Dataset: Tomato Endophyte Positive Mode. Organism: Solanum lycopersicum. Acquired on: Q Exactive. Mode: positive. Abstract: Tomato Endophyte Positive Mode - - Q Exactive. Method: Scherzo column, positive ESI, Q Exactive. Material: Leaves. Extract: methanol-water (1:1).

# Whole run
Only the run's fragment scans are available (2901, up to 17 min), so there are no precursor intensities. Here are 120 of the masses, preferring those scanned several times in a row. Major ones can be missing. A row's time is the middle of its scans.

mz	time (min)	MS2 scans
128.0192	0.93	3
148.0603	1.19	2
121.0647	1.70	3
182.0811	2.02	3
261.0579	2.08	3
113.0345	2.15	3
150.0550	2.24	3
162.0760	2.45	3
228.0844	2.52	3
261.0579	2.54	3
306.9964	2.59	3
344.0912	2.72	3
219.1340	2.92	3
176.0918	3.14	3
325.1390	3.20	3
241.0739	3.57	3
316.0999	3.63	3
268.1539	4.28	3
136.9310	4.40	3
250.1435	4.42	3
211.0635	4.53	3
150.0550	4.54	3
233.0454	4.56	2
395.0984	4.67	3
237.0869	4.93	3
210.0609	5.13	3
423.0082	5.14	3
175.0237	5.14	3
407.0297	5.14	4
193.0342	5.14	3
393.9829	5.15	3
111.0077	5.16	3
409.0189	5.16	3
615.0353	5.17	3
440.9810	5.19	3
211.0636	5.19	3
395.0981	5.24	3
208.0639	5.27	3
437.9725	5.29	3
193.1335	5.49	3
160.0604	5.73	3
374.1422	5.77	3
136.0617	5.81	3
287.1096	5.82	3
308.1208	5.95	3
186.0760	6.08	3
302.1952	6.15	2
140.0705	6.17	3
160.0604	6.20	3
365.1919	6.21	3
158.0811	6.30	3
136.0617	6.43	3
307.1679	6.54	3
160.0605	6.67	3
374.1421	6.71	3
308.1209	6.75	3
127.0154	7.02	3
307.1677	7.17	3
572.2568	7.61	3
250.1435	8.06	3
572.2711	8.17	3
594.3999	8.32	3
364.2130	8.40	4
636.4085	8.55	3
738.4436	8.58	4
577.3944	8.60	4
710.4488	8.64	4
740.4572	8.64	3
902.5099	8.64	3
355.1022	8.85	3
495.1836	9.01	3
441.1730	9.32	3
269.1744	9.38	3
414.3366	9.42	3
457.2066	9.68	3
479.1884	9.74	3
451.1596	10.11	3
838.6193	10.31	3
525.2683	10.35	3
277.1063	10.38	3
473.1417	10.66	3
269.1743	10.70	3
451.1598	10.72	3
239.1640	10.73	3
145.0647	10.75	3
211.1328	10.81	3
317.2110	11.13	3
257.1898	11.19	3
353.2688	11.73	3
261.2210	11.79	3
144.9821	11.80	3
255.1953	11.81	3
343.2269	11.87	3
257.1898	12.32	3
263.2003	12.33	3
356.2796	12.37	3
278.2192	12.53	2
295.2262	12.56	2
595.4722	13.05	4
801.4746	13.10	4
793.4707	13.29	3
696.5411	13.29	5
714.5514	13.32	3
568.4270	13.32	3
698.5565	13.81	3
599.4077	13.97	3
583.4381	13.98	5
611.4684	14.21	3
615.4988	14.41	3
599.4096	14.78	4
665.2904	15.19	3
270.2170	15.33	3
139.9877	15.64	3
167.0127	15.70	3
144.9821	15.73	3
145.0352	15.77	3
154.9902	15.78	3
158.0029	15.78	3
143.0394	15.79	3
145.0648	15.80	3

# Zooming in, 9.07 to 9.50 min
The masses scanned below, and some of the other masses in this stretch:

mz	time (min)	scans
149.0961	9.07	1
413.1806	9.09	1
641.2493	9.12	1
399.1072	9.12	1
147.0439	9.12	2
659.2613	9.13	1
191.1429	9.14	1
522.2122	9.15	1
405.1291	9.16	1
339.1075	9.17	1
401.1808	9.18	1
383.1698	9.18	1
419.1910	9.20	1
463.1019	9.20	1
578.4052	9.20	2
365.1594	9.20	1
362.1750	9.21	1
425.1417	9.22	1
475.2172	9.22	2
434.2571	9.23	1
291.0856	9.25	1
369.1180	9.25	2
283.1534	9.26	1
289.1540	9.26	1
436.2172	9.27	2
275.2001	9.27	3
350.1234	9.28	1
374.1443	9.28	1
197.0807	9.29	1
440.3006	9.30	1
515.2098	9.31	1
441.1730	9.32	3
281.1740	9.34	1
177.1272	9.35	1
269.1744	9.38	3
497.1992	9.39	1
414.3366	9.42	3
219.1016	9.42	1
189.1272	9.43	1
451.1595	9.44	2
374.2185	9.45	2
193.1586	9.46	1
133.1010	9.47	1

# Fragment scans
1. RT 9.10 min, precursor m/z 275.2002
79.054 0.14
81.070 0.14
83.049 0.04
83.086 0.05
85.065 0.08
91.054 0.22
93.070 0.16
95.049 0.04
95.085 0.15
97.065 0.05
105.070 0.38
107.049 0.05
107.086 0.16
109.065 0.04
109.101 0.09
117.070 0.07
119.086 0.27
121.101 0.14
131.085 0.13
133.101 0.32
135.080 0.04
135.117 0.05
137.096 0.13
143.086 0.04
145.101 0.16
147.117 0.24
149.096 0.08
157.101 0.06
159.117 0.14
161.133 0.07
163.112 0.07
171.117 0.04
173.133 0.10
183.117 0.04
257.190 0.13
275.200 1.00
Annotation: Composition C18H27O2+; not identified further. Estimated probability 1.00. Likely class: Fatty Acyls.
Peak assignments: 275.200 = C18H27O2+ precursor; 257.190 = C18H25O+ (loss of H2O); 173.133 = C13H17+; 171.117 = C13H15+; 163.112 = C11H15O+; 161.133 = C12H17+; 159.117 = C12H15+; 157.101 = C12H13+; 149.096 = C10H13O+; 147.117 = C11H15+; 145.101 = C11H13+; 143.086 = C11H11+; 137.096 = C9H13O+; 135.117 = C10H15+; 135.080 = C9H11O+; 133.101 = C10H13+; 131.085 = C10H11+; 121.101 = C9H13+; 119.086 = C9H11+; 117.070 = C9H9+; 109.101 = C8H13+; 109.065 = C7H9O+; 107.086 = C8H11+; 107.049 = C7H7O+; 105.070 = C8H9+; 97.065 = C6H9O+; 95.085 = C7H11+; 95.049 = C6H7O+; 93.070 = C7H9+; 91.054 = C7H7+; 85.065 = C5H9O+; 83.086 = C6H11+; 83.049 = C5H7O+; 81.070 = C6H9+; 79.054 = C6H7+

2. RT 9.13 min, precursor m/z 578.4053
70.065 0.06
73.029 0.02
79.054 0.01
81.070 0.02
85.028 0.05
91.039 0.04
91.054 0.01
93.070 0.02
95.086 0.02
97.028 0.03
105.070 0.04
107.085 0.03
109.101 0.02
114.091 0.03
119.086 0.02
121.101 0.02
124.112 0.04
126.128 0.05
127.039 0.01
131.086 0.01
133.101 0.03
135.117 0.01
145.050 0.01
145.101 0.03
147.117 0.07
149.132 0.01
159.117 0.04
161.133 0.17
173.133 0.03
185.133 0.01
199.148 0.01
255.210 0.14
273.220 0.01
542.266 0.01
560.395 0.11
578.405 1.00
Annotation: Composition C33H56NO7+; not identified further. Estimated probability 1.00. Likely class: Steroids and steroid derivatives.
Peak assignments: 578.405 = C33H56NO7+ precursor; 560.395 = C33H54NO6+ (loss of H2O); 273.220 = C19H29O+; 255.210 = C19H27+; 199.148 = C15H19+; 185.133 = C14H17+; 173.133 = C13H17+; 161.133 = C12H17+; 159.117 = C12H15+; 149.132 = C11H17+; 147.117 = C11H15+; 145.101 = C11H13+; 145.050 = C6H9O4+; 135.117 = C10H15+; 133.101 = C10H13+; 131.086 = C10H11+; 127.039 = C6H7O3+; 126.128 = C8H16N+; 124.112 = C8H14N+; 121.101 = C9H13+; 119.086 = C9H11+; 114.091 = C6H12NO+; 109.101 = C8H13+; 107.085 = C8H11+; 105.070 = C8H9+; 97.028 = C5H5O2+; 95.086 = C7H11+; 93.070 = C7H9+; 91.054 = C7H7+; 91.039 = C3H7O3+; 85.028 = C4H5O2+; 81.070 = C6H9+; 79.054 = C6H7+; 73.029 = C3H5O2+; 70.065 = C4H8N+

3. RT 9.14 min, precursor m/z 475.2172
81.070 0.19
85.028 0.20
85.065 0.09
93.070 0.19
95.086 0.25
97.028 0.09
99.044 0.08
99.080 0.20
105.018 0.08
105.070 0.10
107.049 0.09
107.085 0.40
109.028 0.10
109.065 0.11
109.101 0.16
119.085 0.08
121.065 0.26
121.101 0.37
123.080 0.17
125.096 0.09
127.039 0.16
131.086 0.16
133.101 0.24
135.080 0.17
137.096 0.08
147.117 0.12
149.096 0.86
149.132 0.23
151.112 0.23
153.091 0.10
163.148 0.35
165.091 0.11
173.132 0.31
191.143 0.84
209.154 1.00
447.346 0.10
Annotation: Likely formula C22H34O11 ([M+H]+, ion C22H35O11+). Estimated probability 0.85.
Peak assignments: 209.154 = C13H21O2+; 191.143 = C13H19O+; 173.132 = C13H17+; 165.091 = C10H13O2+; 163.148 = C12H19+; 153.091 = C9H13O2+; 151.112 = C10H15O+; 149.132 = C11H17+; 149.096 = C10H13O+; 147.117 = C11H15+; 137.096 = C9H13O+; 135.080 = C9H11O+; 133.101 = C10H13+; 131.086 = C10H11+; 127.039 = C6H7O3+; 125.096 = C8H13O+; 123.080 = C8H11O+; 121.101 = C9H13+; 121.065 = C8H9O+; 119.085 = C9H11+; 109.101 = C8H13+; 109.065 = C7H9O+; 109.028 = C6H5O2+; 107.085 = C8H11+; 107.049 = C7H7O+; 105.070 = C8H9+; 105.018 = C3H5O4+; 99.080 = C6H11O+; 99.044 = C5H7O2+; 97.028 = C5H5O2+; 95.086 = C7H11+; 93.070 = C7H9+; 85.065 = C5H9O+; 85.028 = C4H5O2+; 81.070 = C6H9+

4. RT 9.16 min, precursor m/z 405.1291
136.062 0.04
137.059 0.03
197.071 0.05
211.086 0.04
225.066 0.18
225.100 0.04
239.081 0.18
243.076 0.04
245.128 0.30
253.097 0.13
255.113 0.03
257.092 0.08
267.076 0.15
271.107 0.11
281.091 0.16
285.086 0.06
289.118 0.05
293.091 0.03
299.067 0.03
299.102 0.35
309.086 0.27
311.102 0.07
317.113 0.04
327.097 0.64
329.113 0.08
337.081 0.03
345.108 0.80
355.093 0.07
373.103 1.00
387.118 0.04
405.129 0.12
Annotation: Likely formula C19H20N2O8 ([M+H]+, ion C19H21N2O8+). Estimated probability 0.84.
Peak assignments: 405.129 = C19H21N2O8+ precursor; 387.118 = C19H19N2O7+ (loss of H2O); 373.103 = C18H17N2O7+ (loss of CH4O); 355.093 = C18H15N2O6+; 345.108 = C17H17N2O6+ (loss of C2H4O2); 329.113 = C17H17N2O5+ (loss of C2H4O3); 327.097 = C17H15N2O5+ (loss of C2H6O3); 311.102 = C17H15N2O4+ (loss of C2H6O4); 309.086 = C17H13N2O4+; 299.102 = C16H15N2O4+; 289.118 = C15H17N2O4+; 285.086 = C15H13N2O4+; 281.091 = C16H13N2O3+; 271.107 = C15H15N2O3+; 267.076 = C15H11N2O3+; 257.092 = C14H13N2O3+; 253.097 = C15H13N2O2+; 245.128 = C14H17N2O2+; 239.081 = C14H11N2O2+; 225.066 = C13H9N2O2+; 197.071 = C12H9N2O+

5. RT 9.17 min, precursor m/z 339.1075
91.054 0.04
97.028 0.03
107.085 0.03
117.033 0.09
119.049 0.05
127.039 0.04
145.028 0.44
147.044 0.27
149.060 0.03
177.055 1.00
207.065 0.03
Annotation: Composition C16H19O8+; not identified further. Estimated probability 1.00.
Peak assignments: 177.055 = C10H9O3+; 147.044 = C9H7O2+; 145.028 = C9H5O2+; 119.049 = C8H7O+; 117.033 = C8H5O+

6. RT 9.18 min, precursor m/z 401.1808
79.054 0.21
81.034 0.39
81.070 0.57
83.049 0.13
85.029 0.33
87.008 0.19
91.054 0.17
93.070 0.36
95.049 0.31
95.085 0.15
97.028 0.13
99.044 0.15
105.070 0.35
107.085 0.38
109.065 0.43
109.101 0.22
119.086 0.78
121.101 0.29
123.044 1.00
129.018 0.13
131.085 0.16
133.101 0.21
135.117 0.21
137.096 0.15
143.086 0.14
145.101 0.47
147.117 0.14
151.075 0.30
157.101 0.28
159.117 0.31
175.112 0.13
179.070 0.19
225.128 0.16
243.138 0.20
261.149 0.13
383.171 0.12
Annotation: Likely formula C19H28O9 ([M+H]+, ion C19H29O9+). Estimated probability 0.87.
Peak assignments: 383.171 = C19H27O8+ (loss of H2O); 261.149 = C16H21O3+; 243.138 = C16H19O2+; 225.128 = C16H17O+; 179.070 = C10H11O3+; 175.112 = C12H15O+; 159.117 = C12H15+; 157.101 = C12H13+; 151.075 = C9H11O2+; 147.117 = C11H15+; 145.101 = C11H13+; 143.086 = C11H11+; 137.096 = C9H13O+; 135.117 = C10H15+; 133.101 = C10H13+; 131.085 = C10H11+; 129.018 = C5H5O4+; 123.044 = C7H7O2+; 121.101 = C9H13+; 119.086 = C9H11+; 109.101 = C8H13+; 109.065 = C7H9O+; 107.085 = C8H11+; 105.070 = C8H9+; 99.044 = C5H7O2+; 97.028 = C5H5O2+; 95.085 = C7H11+; 95.049 = C6H7O+; 93.070 = C7H9+; 91.054 = C7H7+; 87.008 = C3H3O3+; 85.029 = C4H5O2+; 83.049 = C5H7O+; 81.070 = C6H9+; 81.034 = C5H5O+; 79.054 = C6H7+

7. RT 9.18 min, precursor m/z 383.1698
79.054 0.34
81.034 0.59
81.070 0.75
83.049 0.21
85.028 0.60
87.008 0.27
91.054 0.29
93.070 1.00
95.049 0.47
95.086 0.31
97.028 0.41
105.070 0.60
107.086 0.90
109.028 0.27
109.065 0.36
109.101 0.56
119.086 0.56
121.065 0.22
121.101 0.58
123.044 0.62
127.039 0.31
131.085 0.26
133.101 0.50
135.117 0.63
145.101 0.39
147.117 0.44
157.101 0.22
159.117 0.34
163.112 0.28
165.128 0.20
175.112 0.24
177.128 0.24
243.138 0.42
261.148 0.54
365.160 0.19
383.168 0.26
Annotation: Elutes with scan 6, and together they fit one molecule, C19H28O9, as [M+H]+ there and [M+H-H2O]+ here. So this ion is probably C19H27O8+.
Peak assignments: 383.168 = C19H27O8+ precursor; 365.160 = C19H25O7+ (loss of H2O); 261.148 = C16H21O3+; 243.138 = C16H19O2+; 177.128 = C12H17O+; 175.112 = C12H15O+; 165.128 = C11H17O+; 163.112 = C11H15O+; 159.117 = C12H15+; 157.101 = C12H13+; 147.117 = C11H15+; 145.101 = C11H13+; 135.117 = C10H15+; 133.101 = C10H13+; 131.085 = C10H11+; 127.039 = C6H7O3+; 123.044 = C7H7O2+; 121.101 = C9H13+; 121.065 = C8H9O+; 119.086 = C9H11+; 109.101 = C8H13+; 109.065 = C7H9O+; 109.028 = C6H5O2+; 107.086 = C8H11+; 105.070 = C8H9+; 97.028 = C5H5O2+; 95.086 = C7H11+; 95.049 = C6H7O+; 93.070 = C7H9+; 91.054 = C7H7+; 87.008 = C3H3O3+; 85.028 = C4H5O2+; 83.049 = C5H7O+; 81.070 = C6H9+; 81.034 = C5H5O+; 79.054 = C6H7+

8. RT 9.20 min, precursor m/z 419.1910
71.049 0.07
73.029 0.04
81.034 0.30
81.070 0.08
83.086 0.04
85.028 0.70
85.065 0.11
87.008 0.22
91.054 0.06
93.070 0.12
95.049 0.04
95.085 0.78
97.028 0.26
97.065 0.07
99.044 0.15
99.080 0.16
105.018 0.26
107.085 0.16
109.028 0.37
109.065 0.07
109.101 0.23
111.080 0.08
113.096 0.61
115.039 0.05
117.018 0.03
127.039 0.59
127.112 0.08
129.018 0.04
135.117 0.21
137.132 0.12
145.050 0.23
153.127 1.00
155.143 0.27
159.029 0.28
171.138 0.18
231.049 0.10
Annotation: Composition C19H31O10+; not identified further. Estimated probability 0.98.
Peak assignments: 231.049 = C9H11O7+; 171.138 = C10H19O2+; 159.029 = C6H7O5+; 155.143 = C10H19O+; 153.127 = C10H17O+; 145.050 = C6H9O4+; 137.132 = C10H17+; 135.117 = C10H15+; 127.112 = C8H15O+; 127.039 = C6H7O3+; 115.039 = C5H7O3+; 113.096 = C7H13O+; 111.080 = C7H11O+; 109.101 = C8H13+; 109.065 = C7H9O+; 109.028 = C6H5O2+; 107.085 = C8H11+; 105.018 = C3H5O4+; 99.080 = C6H11O+; 99.044 = C5H7O2+; 97.065 = C6H9O+; 97.028 = C5H5O2+; 95.085 = C7H11+; 95.049 = C6H7O+; 93.070 = C7H9+; 91.054 = C7H7+; 87.008 = C3H3O3+; 85.065 = C5H9O+; 85.028 = C4H5O2+; 81.070 = C6H9+; 81.034 = C5H5O+; 73.029 = C3H5O2+; 71.049 = C4H7O+

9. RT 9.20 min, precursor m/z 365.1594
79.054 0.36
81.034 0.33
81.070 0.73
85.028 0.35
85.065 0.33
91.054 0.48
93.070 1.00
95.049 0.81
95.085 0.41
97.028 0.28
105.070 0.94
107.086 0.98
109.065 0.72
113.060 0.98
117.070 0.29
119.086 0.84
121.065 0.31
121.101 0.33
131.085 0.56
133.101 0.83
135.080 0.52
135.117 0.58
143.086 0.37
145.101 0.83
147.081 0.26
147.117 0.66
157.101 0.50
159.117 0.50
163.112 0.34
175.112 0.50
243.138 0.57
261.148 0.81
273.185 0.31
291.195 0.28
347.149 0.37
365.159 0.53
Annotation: Composition C19H25O7+; not identified further. Estimated probability 0.99.
Peak assignments: 365.159 = C19H25O7+ precursor; 347.149 = C19H23O6+ (loss of H2O); 261.148 = C16H21O3+; 243.138 = C16H19O2+; 175.112 = C12H15O+; 163.112 = C11H15O+; 159.117 = C12H15+; 157.101 = C12H13+; 147.117 = C11H15+; 147.081 = C10H11O+; 145.101 = C11H13+; 143.086 = C11H11+; 135.117 = C10H15+; 135.080 = C9H11O+; 133.101 = C10H13+; 131.085 = C10H11+; 121.101 = C9H13+; 121.065 = C8H9O+; 119.086 = C9H11+; 117.070 = C9H9+; 113.060 = C6H9O2+; 109.065 = C7H9O+; 107.086 = C8H11+; 105.070 = C8H9+; 97.028 = C5H5O2+; 95.085 = C7H11+; 95.049 = C6H7O+; 93.070 = C7H9+; 91.054 = C7H7+; 85.065 = C5H9O+; 85.028 = C4H5O2+; 81.070 = C6H9+; 81.034 = C5H5O+; 79.054 = C6H7+

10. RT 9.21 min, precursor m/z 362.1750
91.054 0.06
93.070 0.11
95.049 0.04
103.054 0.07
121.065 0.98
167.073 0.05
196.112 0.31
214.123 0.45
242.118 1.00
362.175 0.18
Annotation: Composition C23H24NO3+; not identified further. Estimated probability 0.97.
Peak assignments: 362.175 = C23H24NO3+ precursor; 242.118 = C15H16NO2+; 214.123 = C14H16NO+; 196.112 = C14H14N+; 121.065 = C8H9O+; 103.054 = C8H7+; 93.070 = C7H9+; 91.054 = C7H7+

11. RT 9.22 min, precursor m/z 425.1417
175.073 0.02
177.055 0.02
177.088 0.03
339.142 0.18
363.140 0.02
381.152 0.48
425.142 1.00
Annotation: Likely formula C18H26O10 ([M+Na]+, ion C18H26NaO10+). Estimated probability 0.97.
Peak assignments: 425.142 = C18H26NaO10+ precursor; 381.152 = C17H26NaO8+ (loss of CO2); 339.142 = C15H24NaO7+ (loss of C3H2O3); 177.088 = C9H14NaO2+; 177.055 = C10H9O3+

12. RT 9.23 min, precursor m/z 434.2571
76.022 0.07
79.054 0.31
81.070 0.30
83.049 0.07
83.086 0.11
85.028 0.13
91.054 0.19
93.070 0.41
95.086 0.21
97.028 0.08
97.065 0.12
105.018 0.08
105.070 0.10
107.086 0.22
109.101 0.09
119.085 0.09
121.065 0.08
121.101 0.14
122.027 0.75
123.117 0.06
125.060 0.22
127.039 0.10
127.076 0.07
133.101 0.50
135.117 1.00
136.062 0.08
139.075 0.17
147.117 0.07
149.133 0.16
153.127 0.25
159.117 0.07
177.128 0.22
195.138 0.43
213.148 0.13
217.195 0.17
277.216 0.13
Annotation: Likely formula C21H39NO6S ([M+H]+, ion C21H40NO6S+). This scan alone may not settle the call. Estimated probability 0.82.
Peak assignments: 277.216 = C18H29O2+; 217.195 = C16H25+; 213.148 = C12H21O3+; 195.138 = C12H19O2+; 177.128 = C12H17O+; 159.117 = C12H15+; 153.127 = C10H17O+; 149.133 = C11H17+; 147.117 = C11H15+; 139.075 = C8H11O2+; 135.117 = C10H15+; 133.101 = C10H13+; 127.076 = C7H11O2+; 127.039 = C6H7O3+; 125.060 = C7H9O2+; 123.117 = C9H15+; 122.027 = C3H8NO2S+; 121.101 = C9H13+; 121.065 = C8H9O+; 119.085 = C9H11+; 109.101 = C8H13+; 107.086 = C8H11+; 105.070 = C8H9+; 105.018 = C3H5O4+; 97.065 = C6H9O+; 97.028 = C5H5O2+; 95.086 = C7H11+; 93.070 = C7H9+; 91.054 = C7H7+; 85.028 = C4H5O2+; 83.086 = C6H11+; 83.049 = C5H7O+; 81.070 = C6H9+; 79.054 = C6H7+; 76.022 = C2H6NS+

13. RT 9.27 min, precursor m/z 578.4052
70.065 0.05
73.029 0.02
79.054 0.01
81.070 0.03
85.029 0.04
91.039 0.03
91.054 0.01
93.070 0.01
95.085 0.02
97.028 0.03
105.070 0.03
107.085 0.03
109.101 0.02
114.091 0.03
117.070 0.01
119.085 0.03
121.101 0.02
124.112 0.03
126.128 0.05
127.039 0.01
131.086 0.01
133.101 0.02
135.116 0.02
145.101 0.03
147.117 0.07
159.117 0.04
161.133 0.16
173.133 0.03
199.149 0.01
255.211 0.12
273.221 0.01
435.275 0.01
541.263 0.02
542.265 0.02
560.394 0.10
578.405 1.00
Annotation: Composition C33H56NO7+; not identified further. Estimated probability 1.00. Likely class: Steroids and steroid derivatives.
Peak assignments: 578.405 = C33H56NO7+ precursor; 560.394 = C33H54NO6+ (loss of H2O); 435.275 = C25H39O6+; 273.221 = C19H29O+; 255.211 = C19H27+; 199.149 = C15H19+; 173.133 = C13H17+; 161.133 = C12H17+; 159.117 = C12H15+; 147.117 = C11H15+; 145.101 = C11H13+; 135.116 = C10H15+; 133.101 = C10H13+; 131.086 = C10H11+; 127.039 = C6H7O3+; 126.128 = C8H16N+; 124.112 = C8H14N+; 121.101 = C9H13+; 119.085 = C9H11+; 117.070 = C9H9+; 114.091 = C6H12NO+; 109.101 = C8H13+; 107.085 = C8H11+; 105.070 = C8H9+; 97.028 = C5H5O2+; 95.085 = C7H11+; 93.070 = C7H9+; 91.054 = C7H7+; 91.039 = C3H7O3+; 85.029 = C4H5O2+; 81.070 = C6H9+; 79.054 = C6H7+; 73.029 = C3H5O2+; 70.065 = C4H8N+

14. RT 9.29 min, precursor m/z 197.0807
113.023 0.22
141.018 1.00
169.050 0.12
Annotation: Likely formula C10H12O4 ([M+H]+, ion C10H13O4+). Estimated probability 0.89. Likely class: Organooxygen compounds.
Peak assignments: 169.050 = C8H9O4+ (loss of C2H4); 141.018 = C6H5O4+ (loss of C4H8); 113.023 = C5H5O3+ (loss of C5H8O)
Candidates for C10H12O4 [M+H]+, with the chance of each: 0.39 CCOC1=CC(=O)C(OCC)=CC1=O; 0.12 2,6-diethoxycyclohexa-2,5-diene-1,4-dione, CCOC1=CC(=O)C=C(OCC)C1=O; 0.07 2,3-diethoxycyclohexa-2,5-diene-1,4-dione, CCOC1=C(OCC)C(=O)C=CC1=O; 0.05 4,5-diethoxycyclohexa-3,5-diene-1,2-dione, CCOC1=CC(=O)C(=O)C=C1OCC; 0.37 other

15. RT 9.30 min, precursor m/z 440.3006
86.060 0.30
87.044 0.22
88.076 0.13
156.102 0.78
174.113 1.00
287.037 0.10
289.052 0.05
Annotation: Ion formula probably C24H42NO6+. Estimated probability 0.81.
Peak assignments: 174.113 = C8H16NO3+; 156.102 = C8H14NO2+; 88.076 = C4H10NO+; 87.044 = C4H7O2+; 86.060 = C4H8NO+

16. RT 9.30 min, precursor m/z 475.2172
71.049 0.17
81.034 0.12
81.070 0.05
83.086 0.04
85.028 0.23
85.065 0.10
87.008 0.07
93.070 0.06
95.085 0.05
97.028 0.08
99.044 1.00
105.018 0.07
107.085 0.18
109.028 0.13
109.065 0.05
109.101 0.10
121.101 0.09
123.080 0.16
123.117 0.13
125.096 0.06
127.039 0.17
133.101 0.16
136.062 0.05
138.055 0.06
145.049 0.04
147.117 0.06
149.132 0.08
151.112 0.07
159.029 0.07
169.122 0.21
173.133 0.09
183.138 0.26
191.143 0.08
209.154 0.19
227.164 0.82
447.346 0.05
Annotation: Likely formula C22H34O11 ([M+H]+, ion C22H35O11+). Estimated probability 0.82.
Peak assignments: 227.164 = C13H23O3+; 209.154 = C13H21O2+; 191.143 = C13H19O+; 183.138 = C11H19O2+; 173.133 = C13H17+; 169.122 = C10H17O2+; 159.029 = C6H7O5+; 151.112 = C10H15O+; 149.132 = C11H17+; 147.117 = C11H15+; 145.049 = C6H9O4+; 133.101 = C10H13+; 127.039 = C6H7O3+; 125.096 = C8H13O+; 123.117 = C9H15+; 123.080 = C8H11O+; 121.101 = C9H13+; 109.101 = C8H13+; 109.065 = C7H9O+; 109.028 = C6H5O2+; 107.085 = C8H11+; 105.018 = C3H5O4+; 99.044 = C5H7O2+; 97.028 = C5H5O2+; 95.085 = C7H11+; 93.070 = C7H9+; 87.008 = C3H3O3+; 85.065 = C5H9O+; 85.028 = C4H5O2+; 83.086 = C6H11+; 81.070 = C6H9+; 81.034 = C5H5O+; 71.049 = C4H7O+

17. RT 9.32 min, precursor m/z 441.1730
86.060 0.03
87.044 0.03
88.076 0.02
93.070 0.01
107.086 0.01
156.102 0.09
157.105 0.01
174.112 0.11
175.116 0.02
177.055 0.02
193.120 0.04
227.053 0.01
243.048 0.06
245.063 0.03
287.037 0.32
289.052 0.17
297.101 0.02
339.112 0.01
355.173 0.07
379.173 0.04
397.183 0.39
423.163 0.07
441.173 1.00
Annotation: Likely formula C19H30O10 ([M+Na]+, ion C19H30NaO10+). Estimated probability 0.99.
Peak assignments: 441.173 = C19H30NaO10+ precursor; 423.163 = C19H28NaO9+ (loss of H2O); 397.183 = C18H30NaO8+ (loss of CO2); 379.173 = C18H28NaO7+ (loss of CH2O3); 355.173 = C16H28NaO7+ (loss of C3H2O3); 289.052 = C9H14NaO9+; 287.037 = C9H12NaO9+; 245.063 = C8H14NaO7+; 243.048 = C8H12NaO7+; 193.120 = C10H18NaO2+; 177.055 = C10H9O3+; 87.044 = C4H7O2+

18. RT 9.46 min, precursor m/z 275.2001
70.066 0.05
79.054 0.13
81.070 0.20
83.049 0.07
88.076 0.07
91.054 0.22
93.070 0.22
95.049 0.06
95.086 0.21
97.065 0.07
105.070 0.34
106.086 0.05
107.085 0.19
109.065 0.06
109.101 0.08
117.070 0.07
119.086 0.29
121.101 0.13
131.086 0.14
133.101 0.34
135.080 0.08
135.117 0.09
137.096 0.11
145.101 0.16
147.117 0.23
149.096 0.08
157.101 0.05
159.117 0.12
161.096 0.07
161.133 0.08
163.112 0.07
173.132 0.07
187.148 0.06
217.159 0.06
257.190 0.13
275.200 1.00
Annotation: Formula only (level 4): ion C18H27O2+; adduct uncertain.
Peak assignments: 275.200 = C18H27O2+ precursor; 257.190 = C18H25O+ (loss of H2O); 217.159 = C15H21O+ (loss of C3H6O); 187.148 = C14H19+ (loss of C4H8O2); 173.132 = C13H17+; 163.112 = C11H15O+; 161.133 = C12H17+; 161.096 = C11H13O+; 159.117 = C12H15+; 157.101 = C12H13+; 149.096 = C10H13O+; 147.117 = C11H15+; 145.101 = C11H13+; 137.096 = C9H13O+; 135.117 = C10H15+; 135.080 = C9H11O+; 133.101 = C10H13+; 131.086 = C10H11+; 121.101 = C9H13+; 119.086 = C9H11+; 117.070 = C9H9+; 109.101 = C8H13+; 109.065 = C7H9O+; 107.085 = C8H11+; 105.070 = C8H9+; 97.065 = C6H9O+; 95.086 = C7H11+; 95.049 = C6H7O+; 93.070 = C7H9+; 91.054 = C7H7+; 83.049 = C5H7O+; 81.070 = C6H9+; 79.054 = C6H7+

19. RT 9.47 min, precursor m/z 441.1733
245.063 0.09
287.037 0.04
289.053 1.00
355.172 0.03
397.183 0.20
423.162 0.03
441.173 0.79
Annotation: Likely formula C19H30O10 ([M+Na]+, ion C19H30NaO10+). Estimated probability 0.98.
Peak assignments: 441.173 = C19H30NaO10+ precursor; 397.183 = C18H30NaO8+ (loss of CO2); 289.053 = C9H14NaO9+; 287.037 = C9H12NaO9+; 245.063 = C8H14NaO7+
Candidates for C19H30O10 [M+Na]+, with the chance of each: 0.17 CC(C)C1=CC(OC2OC(COC(=O)CC(=O)O)C(O)C(O)C2O)C(C)(O)CC1; 0.05 C=CC(C)(O)CCC=C(C)COC1OC(COC(=O)CC(=O)O)C(O)C(O)C1O (in silico); 0.78 other

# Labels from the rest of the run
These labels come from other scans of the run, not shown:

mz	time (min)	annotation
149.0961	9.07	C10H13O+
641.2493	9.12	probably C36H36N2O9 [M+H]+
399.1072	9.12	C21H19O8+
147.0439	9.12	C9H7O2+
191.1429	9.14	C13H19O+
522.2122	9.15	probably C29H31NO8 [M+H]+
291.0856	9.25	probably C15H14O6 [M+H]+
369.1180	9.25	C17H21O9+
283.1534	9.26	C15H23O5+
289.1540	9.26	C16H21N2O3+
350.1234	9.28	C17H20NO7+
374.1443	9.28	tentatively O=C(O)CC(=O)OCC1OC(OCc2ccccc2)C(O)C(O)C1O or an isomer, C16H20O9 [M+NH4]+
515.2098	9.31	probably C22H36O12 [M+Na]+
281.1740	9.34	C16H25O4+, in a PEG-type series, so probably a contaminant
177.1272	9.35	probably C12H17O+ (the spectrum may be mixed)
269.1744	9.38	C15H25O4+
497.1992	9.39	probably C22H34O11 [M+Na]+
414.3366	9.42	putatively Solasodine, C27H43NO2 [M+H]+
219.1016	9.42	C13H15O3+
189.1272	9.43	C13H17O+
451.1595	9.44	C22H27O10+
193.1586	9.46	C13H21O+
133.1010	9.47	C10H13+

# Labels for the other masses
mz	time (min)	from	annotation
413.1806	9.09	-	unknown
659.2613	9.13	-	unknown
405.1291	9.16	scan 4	probably C19H20N2O8 [M+H]+
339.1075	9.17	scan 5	C16H19O8+
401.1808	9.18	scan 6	probably C19H28O9 [M+H]+
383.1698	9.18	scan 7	C19H27O8+
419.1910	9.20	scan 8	C19H31O10+
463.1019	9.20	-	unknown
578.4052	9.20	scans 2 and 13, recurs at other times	C33H56NO7+ (perhaps background, or a peak's tail)
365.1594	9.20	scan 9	C19H25O7+
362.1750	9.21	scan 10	C23H24NO3+
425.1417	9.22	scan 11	probably C18H26O10 [M+Na]+
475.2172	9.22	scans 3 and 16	probably C22H34O11 [M+H]+
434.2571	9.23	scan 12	probably C21H39NO6S [M+H]+
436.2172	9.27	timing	probably [M+NH4]+ of the molecule that gives 441.1730 (C19H30O10)
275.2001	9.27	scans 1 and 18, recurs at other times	C18H27O2+ (perhaps background, or a peak's tail)
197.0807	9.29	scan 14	probably C10H12O4 [M+H]+
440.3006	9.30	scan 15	tentatively C24H42NO6+
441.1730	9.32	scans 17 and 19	probably C19H30O10 [M+Na]+
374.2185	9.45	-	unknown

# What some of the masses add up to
- At 9.32 min, 2 masses probably come from one molecule, C19H30O10: 441.1730 [M+Na]+ and 436.2172 [M+NH4]+.